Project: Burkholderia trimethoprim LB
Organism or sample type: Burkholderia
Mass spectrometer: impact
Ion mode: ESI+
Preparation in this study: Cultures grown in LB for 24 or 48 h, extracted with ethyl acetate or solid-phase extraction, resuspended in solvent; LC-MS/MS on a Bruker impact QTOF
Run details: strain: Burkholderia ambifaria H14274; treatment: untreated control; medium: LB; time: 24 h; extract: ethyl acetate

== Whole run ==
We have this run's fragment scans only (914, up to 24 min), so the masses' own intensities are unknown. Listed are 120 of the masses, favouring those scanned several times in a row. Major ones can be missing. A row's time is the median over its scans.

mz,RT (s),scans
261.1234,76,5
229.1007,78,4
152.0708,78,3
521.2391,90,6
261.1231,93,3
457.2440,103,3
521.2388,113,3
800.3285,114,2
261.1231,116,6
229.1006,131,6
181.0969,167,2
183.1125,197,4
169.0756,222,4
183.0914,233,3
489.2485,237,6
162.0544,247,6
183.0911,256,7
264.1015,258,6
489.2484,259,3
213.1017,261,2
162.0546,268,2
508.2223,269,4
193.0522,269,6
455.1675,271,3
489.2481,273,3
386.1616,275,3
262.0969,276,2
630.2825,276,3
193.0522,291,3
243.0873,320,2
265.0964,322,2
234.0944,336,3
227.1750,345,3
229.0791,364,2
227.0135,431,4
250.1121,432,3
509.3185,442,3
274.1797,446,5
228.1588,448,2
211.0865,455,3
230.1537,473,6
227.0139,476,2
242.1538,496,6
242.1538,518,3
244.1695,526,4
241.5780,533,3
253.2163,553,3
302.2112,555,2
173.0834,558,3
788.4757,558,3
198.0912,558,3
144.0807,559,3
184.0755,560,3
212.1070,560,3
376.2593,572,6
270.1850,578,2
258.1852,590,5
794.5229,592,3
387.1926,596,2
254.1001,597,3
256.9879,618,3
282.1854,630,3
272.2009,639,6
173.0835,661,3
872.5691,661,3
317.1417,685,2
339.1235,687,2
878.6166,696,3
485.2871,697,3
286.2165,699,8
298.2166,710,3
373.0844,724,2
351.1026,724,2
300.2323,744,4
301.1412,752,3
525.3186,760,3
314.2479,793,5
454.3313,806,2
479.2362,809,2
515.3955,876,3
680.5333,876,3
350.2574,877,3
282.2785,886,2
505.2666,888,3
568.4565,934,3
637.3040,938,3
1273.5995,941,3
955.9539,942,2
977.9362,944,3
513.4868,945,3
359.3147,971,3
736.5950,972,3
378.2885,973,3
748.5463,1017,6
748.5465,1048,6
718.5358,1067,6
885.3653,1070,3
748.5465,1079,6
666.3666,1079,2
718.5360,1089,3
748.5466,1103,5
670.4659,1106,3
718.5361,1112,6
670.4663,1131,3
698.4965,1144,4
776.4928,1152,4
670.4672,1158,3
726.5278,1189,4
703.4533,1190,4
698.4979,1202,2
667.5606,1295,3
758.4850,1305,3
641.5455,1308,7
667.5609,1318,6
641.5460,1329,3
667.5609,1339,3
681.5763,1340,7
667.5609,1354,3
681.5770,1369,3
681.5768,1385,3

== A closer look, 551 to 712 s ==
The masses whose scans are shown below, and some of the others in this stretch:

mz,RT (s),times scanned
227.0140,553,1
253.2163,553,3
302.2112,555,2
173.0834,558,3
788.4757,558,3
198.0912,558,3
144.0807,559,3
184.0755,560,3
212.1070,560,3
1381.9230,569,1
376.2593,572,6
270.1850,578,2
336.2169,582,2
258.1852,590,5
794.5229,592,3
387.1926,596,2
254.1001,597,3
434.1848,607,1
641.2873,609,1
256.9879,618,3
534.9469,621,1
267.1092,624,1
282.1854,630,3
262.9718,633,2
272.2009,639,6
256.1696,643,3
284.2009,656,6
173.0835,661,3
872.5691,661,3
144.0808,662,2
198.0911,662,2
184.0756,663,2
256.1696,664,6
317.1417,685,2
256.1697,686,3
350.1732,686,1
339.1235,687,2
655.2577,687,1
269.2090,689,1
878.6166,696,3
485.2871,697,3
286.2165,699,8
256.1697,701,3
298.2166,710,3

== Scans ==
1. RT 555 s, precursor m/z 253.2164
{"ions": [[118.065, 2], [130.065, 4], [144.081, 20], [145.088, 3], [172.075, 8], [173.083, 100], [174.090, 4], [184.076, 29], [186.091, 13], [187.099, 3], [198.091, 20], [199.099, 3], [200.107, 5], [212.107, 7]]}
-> Composition C16H29O2+; not identified further. This scan alone may not settle the call. Some main peaks are unassigned, so the spectrum may be mixed.

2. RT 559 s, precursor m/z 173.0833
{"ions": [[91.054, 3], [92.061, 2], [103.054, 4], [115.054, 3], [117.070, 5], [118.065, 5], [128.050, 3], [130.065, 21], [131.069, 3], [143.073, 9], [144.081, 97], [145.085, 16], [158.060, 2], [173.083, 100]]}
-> Small ions: 144.081 C10H10N+, 130.065 C9H8N+, 118.065 C8H8N+. Commonly read as 130.065 (indole methylene), though other structures fit.

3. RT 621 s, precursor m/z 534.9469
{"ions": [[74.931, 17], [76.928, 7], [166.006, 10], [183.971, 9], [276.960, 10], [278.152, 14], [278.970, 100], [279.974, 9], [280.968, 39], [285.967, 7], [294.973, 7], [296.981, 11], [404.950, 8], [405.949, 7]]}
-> Reads as inorganic or metal-containing ion. (p = 0.80)

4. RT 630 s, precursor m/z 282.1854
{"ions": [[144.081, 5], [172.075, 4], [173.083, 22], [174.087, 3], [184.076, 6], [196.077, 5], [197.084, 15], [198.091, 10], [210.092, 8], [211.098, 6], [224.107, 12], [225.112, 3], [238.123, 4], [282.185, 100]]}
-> Likely formula C19H23NO ([M+H]+, ion C19H24NO+). (p = 0.94). Class: Quinolines and derivatives.
Fragment ions: 144.081: C10H10N+ (loss of C9H14O); 172.075: C11H10NO+ (loss of C8H14); 173.083: C11H11NO+•; 184.076: C12H10NO+ (loss of C7H14); 196.077: C13H10NO+ (loss of C6H14); 197.084: C13H11NO+•; 198.091: C13H12NO+ (loss of C6H12); 210.092: C14H12NO+ (loss of C5H12); 211.098: C14H13NO+•; 224.107: C15H14NO+ (loss of C4H10); 238.123: C16H16NO+ (loss of C3H8); 282.185: precursor
Candidates, with the chance of each: CCCCC=CC=CCc1[nH]c2ccccc2c(=O)c1C as [M+H]+ (in silico): 0.16; 1-hydroxy-3-methyl-2-[(E)-non-2-enyl]quinolin-4-one, CCCCCCC=CCc1c(C)c(=O)c2ccccc2n1O as [M+H-H2O]+: 0.04; not listed: 0.80

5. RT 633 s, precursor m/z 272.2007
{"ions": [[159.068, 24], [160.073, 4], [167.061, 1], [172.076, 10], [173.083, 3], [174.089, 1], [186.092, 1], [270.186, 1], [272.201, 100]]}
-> Likely 2-Nonylquinolin-4(1h)-One, CCCCCCCCCc1cc(=O)c2ccccc2[nH]1 or a close isomer (C18H25NO, [M+H]+). (p = 0.81).
Fragment ions: 159.068: C10H9NO+•; 172.076: C11H10NO+ (loss of C7H16); 186.092: C12H12NO+ (loss of C6H14); 272.201: precursor
Candidates for C18H25NO [M+H]+, with the chance of each: 2-Nonylquinolin-4(1h)-One, CCCCCCCCCc1cc(=O)c2ccccc2[nH]1: 0.32; 3-methyl-2-octyl-1H-quinolin-4-one, CCCCCCCCc1[nH]c2ccccc2c(=O)c1C: 0.04; not listed: 0.64

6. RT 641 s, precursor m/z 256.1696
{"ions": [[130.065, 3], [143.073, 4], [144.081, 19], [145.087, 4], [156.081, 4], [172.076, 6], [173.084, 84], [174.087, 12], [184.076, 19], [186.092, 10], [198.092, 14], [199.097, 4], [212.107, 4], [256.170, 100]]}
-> Composition C17H22NO+; not identified further. (p = 1.00). Class: Quinolines and derivatives.
Fragment ions: 130.065: C9H8N+ (loss of C8H14O); 144.081: C10H10N+ (loss of C7H12O); 156.081: C11H10N+ (loss of C6H12O); 172.076: C11H10NO+ (loss of C6H12); 173.084: C11H11NO+•; 184.076: C12H10NO+ (loss of C5H12); 186.092: C12H12NO+ (loss of C5H10); 198.092: C13H12NO+ (loss of C4H10); 212.107: C14H14NO+ (loss of C3H8); 256.170: precursor

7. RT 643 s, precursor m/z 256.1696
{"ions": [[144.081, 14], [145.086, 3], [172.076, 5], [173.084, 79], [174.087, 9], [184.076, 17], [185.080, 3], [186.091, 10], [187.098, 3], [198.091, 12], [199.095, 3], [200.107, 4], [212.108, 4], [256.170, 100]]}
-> Composition C17H22NO+; not identified further. (p = 1.00). Class: Quinolines and derivatives.
Fragment ions: 144.081: C10H10N+ (loss of C7H12O); 172.076: C11H10NO+ (loss of C6H12); 173.084: C11H11NO+•; 184.076: C12H10NO+ (loss of C5H12); 186.091: C12H12NO+ (loss of C5H10); 198.091: C13H12NO+ (loss of C4H10); 200.107: C13H14NO+ (loss of C4H8); 212.108: C14H14NO+ (loss of C3H8); 256.170: precursor

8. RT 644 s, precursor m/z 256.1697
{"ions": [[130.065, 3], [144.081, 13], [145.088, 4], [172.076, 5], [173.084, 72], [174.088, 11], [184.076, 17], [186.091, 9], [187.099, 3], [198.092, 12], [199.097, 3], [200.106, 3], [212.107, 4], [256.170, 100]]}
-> Composition C17H22NO+; not identified further. (p = 1.00).
Fragment ions: 130.065: C9H8N+ (loss of C8H14O); 144.081: C10H10N+ (loss of C7H12O); 172.076: C11H10NO+ (loss of C6H12); 173.084: C11H11NO+•; 184.076: C12H10NO+ (loss of C5H12); 186.091: C12H12NO+ (loss of C5H10); 198.092: C13H12NO+ (loss of C4H10); 200.106: C13H14NO+ (loss of C4H8); 212.107: C14H14NO+ (loss of C3H8); 256.170: precursor

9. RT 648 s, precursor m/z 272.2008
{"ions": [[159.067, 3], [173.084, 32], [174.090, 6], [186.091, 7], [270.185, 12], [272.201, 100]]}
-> Likely formula C18H25NO ([M+H]+, ion C18H26NO+). (p = 1.00). Class: Quinolines and derivatives.
Fragment ions: 173.084: C11H11NO+•; 186.091: C12H12NO+ (loss of C6H14); 272.201: precursor
Candidates for C18H25NO [M+H]+, with the chance of each: 3-methyl-2-octyl-1H-quinolin-4-one, CCCCCCCCc1[nH]c2ccccc2c(=O)c1C: 0.27; 1-methyl-2-octylquinolin-4-one, CCCCCCCCc1cc(=O)c2ccccc2n1C: 0.09; 2-Nonylquinolin-4(1h)-One, CCCCCCCCCc1cc(=O)c2ccccc2[nH]1: 0.03; not listed: 0.61

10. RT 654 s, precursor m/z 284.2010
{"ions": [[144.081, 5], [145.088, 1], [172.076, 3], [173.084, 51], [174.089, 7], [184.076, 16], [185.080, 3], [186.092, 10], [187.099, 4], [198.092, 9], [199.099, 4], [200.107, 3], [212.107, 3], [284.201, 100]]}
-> Formula only (level 4): C19H25NO, [M+H]+.
Fragment ions: 144.081: C10H10N+ (loss of C9H16O); 172.076: C11H10NO+ (loss of C8H16); 173.084: C11H11NO+•; 184.076: C12H10NO+ (loss of C7H16); 186.092: C12H12NO+ (loss of C7H14); 198.092: C13H12NO+ (loss of C6H14); 200.107: C13H14NO+ (loss of C6H12); 212.107: C14H14NO+ (loss of C5H12); 284.201: precursor

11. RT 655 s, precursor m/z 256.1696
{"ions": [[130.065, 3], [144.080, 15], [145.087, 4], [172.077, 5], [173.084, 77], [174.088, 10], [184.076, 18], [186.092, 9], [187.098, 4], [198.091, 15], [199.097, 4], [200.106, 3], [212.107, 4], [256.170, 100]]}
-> Composition C17H22NO+; not identified further. (p = 1.00). Class: Quinolines and derivatives.
Fragment ions: 144.080: C10H10N+ (loss of C7H12O); 172.077: C11H10NO+ (loss of C6H12); 173.084: C11H11NO+•; 184.076: C12H10NO+ (loss of C5H12); 186.092: C12H12NO+ (loss of C5H10); 198.091: C13H12NO+ (loss of C4H10); 200.106: C13H14NO+ (loss of C4H8); 212.107: C14H14NO+ (loss of C3H8); 256.170: precursor

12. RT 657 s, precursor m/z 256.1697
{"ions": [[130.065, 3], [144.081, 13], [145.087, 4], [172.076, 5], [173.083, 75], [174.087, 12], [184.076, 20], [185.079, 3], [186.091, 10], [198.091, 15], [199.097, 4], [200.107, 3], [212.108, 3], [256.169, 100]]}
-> Composition C17H22NO+; not identified further. (p = 1.00).
Fragment ions: 144.081: C10H10N+ (loss of C7H12O); 172.076: C11H10NO+ (loss of C6H12); 173.083: C11H11NO+•; 184.076: C12H10NO+ (loss of C5H12); 186.091: C12H12NO+ (loss of C5H10); 198.091: C13H12NO+ (loss of C4H10); 200.107: C13H14NO+ (loss of C4H8); 212.108: C14H14NO+ (loss of C3H8); 256.169: precursor

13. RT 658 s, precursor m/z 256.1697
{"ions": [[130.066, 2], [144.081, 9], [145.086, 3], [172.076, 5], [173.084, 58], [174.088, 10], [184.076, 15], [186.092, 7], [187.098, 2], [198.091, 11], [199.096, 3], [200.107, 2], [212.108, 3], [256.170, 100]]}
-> Composition C17H22NO+; not identified further. (p = 1.00).
Fragment ions: 144.081: C10H10N+ (loss of C7H12O); 172.076: C11H10NO+ (loss of C6H12); 173.084: C11H11NO+•; 184.076: C12H10NO+ (loss of C5H12); 186.092: C12H12NO+ (loss of C5H10); 198.091: C13H12NO+ (loss of C4H10); 200.107: C13H14NO+ (loss of C4H8); 212.108: C14H14NO+ (loss of C3H8); 256.170: precursor

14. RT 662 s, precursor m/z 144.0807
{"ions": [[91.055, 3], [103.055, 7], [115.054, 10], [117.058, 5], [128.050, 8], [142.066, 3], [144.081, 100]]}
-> Composition C10H10N+; not identified further. (p = 1.00).
Fragment ions: 91.055: C7H7+ (loss of C3H3N); 115.054: C9H7+ (loss of CH3N); 117.058: C8H7N+•; 128.050: C9H6N+ (loss of CH4); 144.081: precursor

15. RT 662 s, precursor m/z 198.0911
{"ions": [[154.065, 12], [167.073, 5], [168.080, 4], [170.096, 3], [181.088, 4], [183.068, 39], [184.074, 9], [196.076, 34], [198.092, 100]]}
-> Composition C13H12NO+; not identified further. Possibly formed in the source. (p = 1.00).
Fragment ions: 154.065: C11H8N+ (loss of C2H4O); 167.073: C12H9N+•; 168.080: C12H10N+ (loss of CH2O); 170.096: C12H12N+ (loss of CO); 181.088: C13H11N+•; 183.068: C12H9NO+•; 198.092: precursor

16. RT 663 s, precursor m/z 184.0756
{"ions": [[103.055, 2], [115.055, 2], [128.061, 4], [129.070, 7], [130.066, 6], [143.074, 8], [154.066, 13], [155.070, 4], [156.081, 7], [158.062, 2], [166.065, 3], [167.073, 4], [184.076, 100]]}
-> Tentatively Phenoxazine, c1ccc2c(c1)Nc1ccccc1O2 or a related isomer (C12H9NO, [M+H]+). (p = 0.51).
Fragment ions: 103.055: C8H7+ (loss of C4H3NO); 115.055: C9H7+ (loss of C3H3NO); 129.070: C10H9+ (loss of C2HNO); 130.066: C9H8N+ (loss of C3H2O); 154.066: C11H8N+ (loss of CH2O); 156.081: C11H10N+ (loss of CO); 166.065: C12H8N+ (loss of H2O); 167.073: C12H9N+•; 184.076: precursor
Candidates for C12H9NO [M+H]+, with the chance of each: Phenoxazine, c1ccc2c(c1)Nc1ccccc1O2: 0.22; not listed: 0.78

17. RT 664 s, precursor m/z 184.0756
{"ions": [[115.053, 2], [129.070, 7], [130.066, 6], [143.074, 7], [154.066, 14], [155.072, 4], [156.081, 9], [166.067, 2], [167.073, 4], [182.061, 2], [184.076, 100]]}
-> Composition C12H10NO+; not identified further. (p = 1.00).
Fragment ions: 115.053: C9H7+ (loss of C3H3NO); 129.070: C10H9+ (loss of C2HNO); 130.066: C9H8N+ (loss of C3H2O); 143.074: C10H9N+•; 154.066: C11H8N+ (loss of CH2O); 156.081: C11H10N+ (loss of CO); 167.073: C12H9N+•; 184.076: precursor

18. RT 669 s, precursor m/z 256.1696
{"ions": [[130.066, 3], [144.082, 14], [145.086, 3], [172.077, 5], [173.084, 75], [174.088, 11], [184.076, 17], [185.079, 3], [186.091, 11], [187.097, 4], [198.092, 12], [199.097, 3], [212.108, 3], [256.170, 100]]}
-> Composition C17H22NO+; not identified further. (p = 1.00).
Fragment ions: 144.082: C10H10N+ (loss of C7H12O); 172.077: C11H10NO+ (loss of C6H12); 173.084: C11H11NO+•; 184.076: C12H10NO+ (loss of C5H12); 186.091: C12H12NO+ (loss of C5H10); 198.092: C13H12NO+ (loss of C4H10); 256.170: precursor

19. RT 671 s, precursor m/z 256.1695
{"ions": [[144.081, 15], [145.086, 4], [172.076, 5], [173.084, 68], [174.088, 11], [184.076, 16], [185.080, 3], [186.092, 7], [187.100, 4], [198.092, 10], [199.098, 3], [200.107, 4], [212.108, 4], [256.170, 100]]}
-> Composition C17H22NO+; not identified further. (p = 1.00).
Fragment ions: 144.081: C10H10N+ (loss of C7H12O); 172.076: C11H10NO+ (loss of C6H12); 173.084: C11H11NO+•; 184.076: C12H10NO+ (loss of C5H12); 186.092: C12H12NO+ (loss of C5H10); 198.092: C13H12NO+ (loss of C4H10); 200.107: C13H14NO+ (loss of C4H8); 212.108: C14H14NO+ (loss of C3H8); 256.170: precursor

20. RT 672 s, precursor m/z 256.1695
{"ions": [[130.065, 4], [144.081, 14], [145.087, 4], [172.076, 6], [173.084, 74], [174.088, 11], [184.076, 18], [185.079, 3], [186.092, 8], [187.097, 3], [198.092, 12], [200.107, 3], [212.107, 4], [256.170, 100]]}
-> Composition C17H22NO+; not identified further. (p = 1.00).
Fragment ions: 130.065: C9H8N+ (loss of C8H14O); 144.081: C10H10N+ (loss of C7H12O); 172.076: C11H10NO+ (loss of C6H12); 173.084: C11H11NO+•; 184.076: C12H10NO+ (loss of C5H12); 186.092: C12H12NO+ (loss of C5H10); 198.092: C13H12NO+ (loss of C4H10); 212.107: C14H14NO+ (loss of C3H8); 256.170: precursor

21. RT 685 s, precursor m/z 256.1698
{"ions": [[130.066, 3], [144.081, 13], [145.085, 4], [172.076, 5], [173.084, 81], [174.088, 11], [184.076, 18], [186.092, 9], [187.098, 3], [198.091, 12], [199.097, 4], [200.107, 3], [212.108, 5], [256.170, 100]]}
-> Composition C17H22NO+; not identified further. (p = 1.00). Class: Quinolines and derivatives.
Fragment ions: 130.066: C9H8N+ (loss of C8H14O); 144.081: C10H10N+ (loss of C7H12O); 172.076: C11H10NO+ (loss of C6H12); 173.084: C11H11NO+•; 184.076: C12H10NO+ (loss of C5H12); 186.092: C12H12NO+ (loss of C5H10); 198.091: C13H12NO+ (loss of C4H10); 212.108: C14H14NO+ (loss of C3H8); 256.170: precursor

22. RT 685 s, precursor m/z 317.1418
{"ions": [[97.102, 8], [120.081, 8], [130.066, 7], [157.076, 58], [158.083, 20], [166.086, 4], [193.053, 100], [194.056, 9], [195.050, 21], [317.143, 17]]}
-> Likely formula C18H21ClN2O ([M+H]+, ion C18H22ClN2O+). (p = 0.97). Class: Quinolines and derivatives.
Fragment ions: 97.102: C7H13+; 120.081: C8H10N+ (loss of C10H12ClNO); 130.066: C9H8N+ (loss of C9H14ClNO); 157.076: C10H9N2+ (loss of C8H13ClO); 158.083: C10H10N2+•; 193.053: C10H10ClN2+ (loss of C8H12O); 317.143: precursor
Candidates for C18H21ClN2O [M+H]+, with the chance of each: Cc1cc(Cl)c(NC(=O)CC2CCCCC2)c2cccnc12 (in silico): 0.14; not listed: 0.86

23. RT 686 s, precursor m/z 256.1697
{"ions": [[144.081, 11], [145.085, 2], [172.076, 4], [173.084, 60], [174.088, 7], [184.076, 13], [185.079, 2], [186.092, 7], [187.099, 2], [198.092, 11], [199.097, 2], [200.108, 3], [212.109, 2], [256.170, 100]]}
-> Composition C17H22NO+; not identified further. (p = 1.00).
Fragment ions: 144.081: C10H10N+ (loss of C7H12O); 172.076: C11H10NO+ (loss of C6H12); 173.084: C11H11NO+•; 184.076: C12H10NO+ (loss of C5H12); 186.092: C12H12NO+ (loss of C5H10); 198.092: C13H12NO+ (loss of C4H10); 200.108: C13H14NO+ (loss of C4H8); 256.170: precursor

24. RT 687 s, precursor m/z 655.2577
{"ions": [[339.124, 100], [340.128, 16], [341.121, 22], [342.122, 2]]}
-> Appears at about the same time as scan 22, and together they fit one molecule, C18H21ClN2O, as [M+H]+ there and [2M+Na]+ here. The ion is then C36H42Cl2N4NaO2+.
Fragment ions: 341.121: C26H15N+•

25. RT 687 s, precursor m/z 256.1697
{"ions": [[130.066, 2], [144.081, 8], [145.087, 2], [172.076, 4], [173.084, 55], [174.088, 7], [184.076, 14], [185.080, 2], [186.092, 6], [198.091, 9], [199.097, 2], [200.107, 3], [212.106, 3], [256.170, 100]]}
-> Composition C17H22NO+; not identified further. (p = 1.00). Class: Quinolines and derivatives.
Fragment ions: 144.081: C10H10N+ (loss of C7H12O); 172.076: C11H10NO+ (loss of C6H12); 173.084: C11H11NO+•; 184.076: C12H10NO+ (loss of C5H12); 186.092: C12H12NO+ (loss of C5H10); 198.091: C13H12NO+ (loss of C4H10); 200.107: C13H14NO+ (loss of C4H8); 212.106: C14H14NO+ (loss of C3H8); 256.170: precursor

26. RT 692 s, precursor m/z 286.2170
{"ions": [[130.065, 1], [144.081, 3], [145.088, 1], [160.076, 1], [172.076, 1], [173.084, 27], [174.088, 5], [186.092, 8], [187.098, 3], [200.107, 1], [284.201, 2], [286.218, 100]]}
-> Likely HMNQ, CCCCCCCCCc1[nH]c2ccccc2c(=O)c1C (C19H27NO, [M+H]+). (p = 0.81).
Fragment ions: 144.081: C10H10N+ (loss of C9H18O); 173.084: C11H11NO+•; 186.092: C12H12NO+ from *CCc1[nH]c2ccccc2c(=O)c1C; 200.107: C13H14NO+ from *CCCc1[nH]c2ccccc2c(=O)c1C; 286.218: precursor
Candidates for C19H27NO [M+H]+, with the chance of each: HMNQ, CCCCCCCCCc1[nH]c2ccccc2c(=O)c1C: 0.81; not listed: 0.19

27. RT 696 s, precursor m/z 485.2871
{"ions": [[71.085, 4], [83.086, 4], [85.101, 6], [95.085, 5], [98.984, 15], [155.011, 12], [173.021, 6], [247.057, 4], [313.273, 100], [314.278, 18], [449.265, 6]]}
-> Level 3: C22H45O9P | [M+H]+ | LPG 16:0 or isomer.
Fragment ions: 155.011: C3H8O5P+; 173.021: C3H10O6P+; 247.057: C6H16O8P+; 313.273: C19H37O3+ (loss of C3H9O6P); 449.265: C22H42O7P+ (loss of 2 H2O)

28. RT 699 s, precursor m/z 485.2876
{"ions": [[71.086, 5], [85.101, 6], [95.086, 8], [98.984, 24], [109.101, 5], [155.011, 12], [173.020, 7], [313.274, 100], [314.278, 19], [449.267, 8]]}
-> Level 3: C22H45O9P | [M+H]+ | LPG 16:0 or isomer.
Fragment ions: 109.101: C8H13+; 155.011: C3H8O5P+; 173.020: C3H10O6P+; 313.274: C19H37O3+ (loss of C3H9O6P); 449.267: C22H42O7P+ (loss of 2 H2O)

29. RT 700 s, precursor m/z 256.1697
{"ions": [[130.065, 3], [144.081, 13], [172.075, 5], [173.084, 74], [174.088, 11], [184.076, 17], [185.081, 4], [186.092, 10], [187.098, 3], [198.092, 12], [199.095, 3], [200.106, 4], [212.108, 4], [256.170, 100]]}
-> Composition C17H22NO+; not identified further. (p = 1.00). Class: Quinolines and derivatives.
Fragment ions: 144.081: C10H10N+ (loss of C7H12O); 172.075: C11H10NO+ (loss of C6H12); 173.084: C11H11NO+•; 184.076: C12H10NO+ (loss of C5H12); 186.092: C12H12NO+ (loss of C5H10); 198.092: C13H12NO+ (loss of C4H10); 200.106: C13H14NO+ (loss of C4H8); 212.108: C14H14NO+ (loss of C3H8); 256.170: precursor

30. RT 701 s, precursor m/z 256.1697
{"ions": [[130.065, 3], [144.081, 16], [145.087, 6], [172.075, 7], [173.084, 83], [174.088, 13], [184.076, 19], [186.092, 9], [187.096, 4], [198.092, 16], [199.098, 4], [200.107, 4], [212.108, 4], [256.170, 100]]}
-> Composition C17H22NO+; not identified further. (p = 1.00).
Fragment ions: 144.081: C10H10N+ (loss of C7H12O); 172.075: C11H10NO+ (loss of C6H12); 173.084: C11H11NO+•; 184.076: C12H10NO+ (loss of C5H12); 186.092: C12H12NO+ (loss of C5H10); 198.092: C13H12NO+ (loss of C4H10); 200.107: C13H14NO+ (loss of C4H8); 212.108: C14H14NO+ (loss of C3H8); 256.170: precursor

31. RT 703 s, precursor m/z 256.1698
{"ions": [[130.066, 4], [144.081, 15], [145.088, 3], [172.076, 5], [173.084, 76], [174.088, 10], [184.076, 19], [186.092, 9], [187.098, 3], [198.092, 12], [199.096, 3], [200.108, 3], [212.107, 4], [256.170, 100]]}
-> Composition C17H22NO+; not identified further. (p = 1.00).
Fragment ions: 130.066: C9H8N+ (loss of C8H14O); 144.081: C10H10N+ (loss of C7H12O); 172.076: C11H10NO+ (loss of C6H12); 173.084: C11H11NO+•; 184.076: C12H10NO+ (loss of C5H12); 186.092: C12H12NO+ (loss of C5H10); 198.092: C13H12NO+ (loss of C4H10); 212.107: C14H14NO+ (loss of C3H8); 256.170: precursor

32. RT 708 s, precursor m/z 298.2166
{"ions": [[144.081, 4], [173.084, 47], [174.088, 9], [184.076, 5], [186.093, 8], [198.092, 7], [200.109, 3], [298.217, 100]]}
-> Likely formula C20H27NO ([M+H]+, ion C20H28NO+). (p = 0.96). Class: Quinolines and derivatives.
Fragment ions: 144.081: C10H10N+ (loss of C10H18O); 173.084: C11H11NO+•; 184.076: C12H10NO+ (loss of C8H18); 198.092: C13H12NO+ (loss of C7H16); 298.217: precursor
Candidates for C20H27NO [M+H]+, with the chance of each: 2-dec-2-enyl-3-methyl-1H-quinolin-4-one, CCCCCCCC=CCc1[nH]c2ccccc2c(=O)c1C (in silico): 0.08; 3-ethyl-2-non-2-enyl-1H-quinolin-4-one, CCCCCCC=CCc1[nH]c2ccccc2c(=O)c1CC: 0.07; 1,3-dimethyl-2-[(E)-non-2-enyl]quinolin-4-one, CCCCCCC=CCc1c(C)c(=O)c2ccccc2n1C: 0.04; not listed: 0.81

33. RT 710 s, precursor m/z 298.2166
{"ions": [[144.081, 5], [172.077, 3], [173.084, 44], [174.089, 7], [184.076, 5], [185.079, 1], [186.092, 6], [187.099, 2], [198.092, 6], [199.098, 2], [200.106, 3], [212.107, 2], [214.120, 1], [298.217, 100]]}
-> Likely formula C20H27NO ([M+H]+, ion C20H28NO+). (p = 0.97).
Fragment ions: 144.081: C10H10N+ (loss of C10H18O); 173.084: C11H11NO+•; 184.076: C12H10NO+ (loss of C8H18); 186.092: C12H12NO+ (loss of C8H16); 198.092: C13H12NO+ (loss of C7H16); 200.106: C13H14NO+ (loss of C7H14); 298.217: precursor
Candidates for C20H27NO [M+H]+, with the chance of each: 2-dec-2-enyl-3-methyl-1H-quinolin-4-one, CCCCCCCC=CCc1[nH]c2ccccc2c(=O)c1C (in silico): 0.08; 3-ethyl-2-non-2-enyl-1H-quinolin-4-one, CCCCCCC=CCc1[nH]c2ccccc2c(=O)c1CC: 0.07; 1,3-dimethyl-2-[(E)-non-2-enyl]quinolin-4-one, CCCCCCC=CCc1c(C)c(=O)c2ccccc2n1C: 0.04; not listed: 0.81

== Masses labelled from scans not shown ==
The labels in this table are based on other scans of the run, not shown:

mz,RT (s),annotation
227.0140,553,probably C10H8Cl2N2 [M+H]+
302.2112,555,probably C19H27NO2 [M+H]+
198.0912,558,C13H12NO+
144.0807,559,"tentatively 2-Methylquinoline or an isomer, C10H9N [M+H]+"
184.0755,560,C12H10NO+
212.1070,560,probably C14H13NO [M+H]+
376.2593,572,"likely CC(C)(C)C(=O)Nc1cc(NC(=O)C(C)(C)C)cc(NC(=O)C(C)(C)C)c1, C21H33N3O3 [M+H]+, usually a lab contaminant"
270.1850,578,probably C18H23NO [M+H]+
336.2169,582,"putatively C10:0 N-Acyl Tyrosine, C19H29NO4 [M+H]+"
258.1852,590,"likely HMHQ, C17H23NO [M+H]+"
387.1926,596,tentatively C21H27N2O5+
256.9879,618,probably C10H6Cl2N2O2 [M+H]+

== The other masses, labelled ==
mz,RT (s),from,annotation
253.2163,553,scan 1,probably C16H29O2+ (the spectrum may be mixed)
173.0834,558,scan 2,unlabelled
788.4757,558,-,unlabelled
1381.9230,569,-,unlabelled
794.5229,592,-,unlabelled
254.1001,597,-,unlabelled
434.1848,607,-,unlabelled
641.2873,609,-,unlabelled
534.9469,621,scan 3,probably an inorganic or metal-containing ion
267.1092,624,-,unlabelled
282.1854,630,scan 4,probably C19H23NO [M+H]+
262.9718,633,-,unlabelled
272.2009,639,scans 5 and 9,"likely 2-Nonylquinolin-4(1h)-One or an isomer, C18H25NO [M+H]+"
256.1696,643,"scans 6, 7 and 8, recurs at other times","C17H22NO+ (perhaps background, or a peak's tail)"
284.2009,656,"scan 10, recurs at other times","probably C19H25NO [M+H]+ (perhaps background, or a peak's tail)"
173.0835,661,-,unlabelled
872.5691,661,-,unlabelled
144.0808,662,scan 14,C10H10N+
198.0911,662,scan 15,C13H12NO+
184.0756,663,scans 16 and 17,"tentatively Phenoxazine or an isomer, C12H9NO [M+H]+"
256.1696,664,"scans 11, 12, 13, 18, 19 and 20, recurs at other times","C17H22NO+ (perhaps background, or a peak's tail)"
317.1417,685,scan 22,probably C18H21ClN2O [M+H]+
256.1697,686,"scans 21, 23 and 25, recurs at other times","C17H22NO+ (perhaps background, or a peak's tail)"
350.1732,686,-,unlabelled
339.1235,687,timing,probably [M+Na]+ of the molecule that gives 317.1417 (C18H21ClN2O)
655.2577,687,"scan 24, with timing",probably [2M+Na]+ of the molecule that gives 317.1417 (C18H21ClN2O)
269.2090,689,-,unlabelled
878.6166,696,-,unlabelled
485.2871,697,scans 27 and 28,"tentatively LPG 16:0 or an isomer, C22H45O9P [M+H]+"
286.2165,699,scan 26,"likely HMNQ, C19H27NO [M+H]+"
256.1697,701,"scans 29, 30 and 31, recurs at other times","C17H22NO+ (perhaps background, or a peak's tail)"
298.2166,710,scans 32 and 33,probably C20H27NO [M+H]+

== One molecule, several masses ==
- At 685 s, 3 masses probably come from one molecule, C18H21ClN2O: 317.1417 [M+H]+, 339.1235 [M+Na]+ and 655.2577 [2M+Na]+.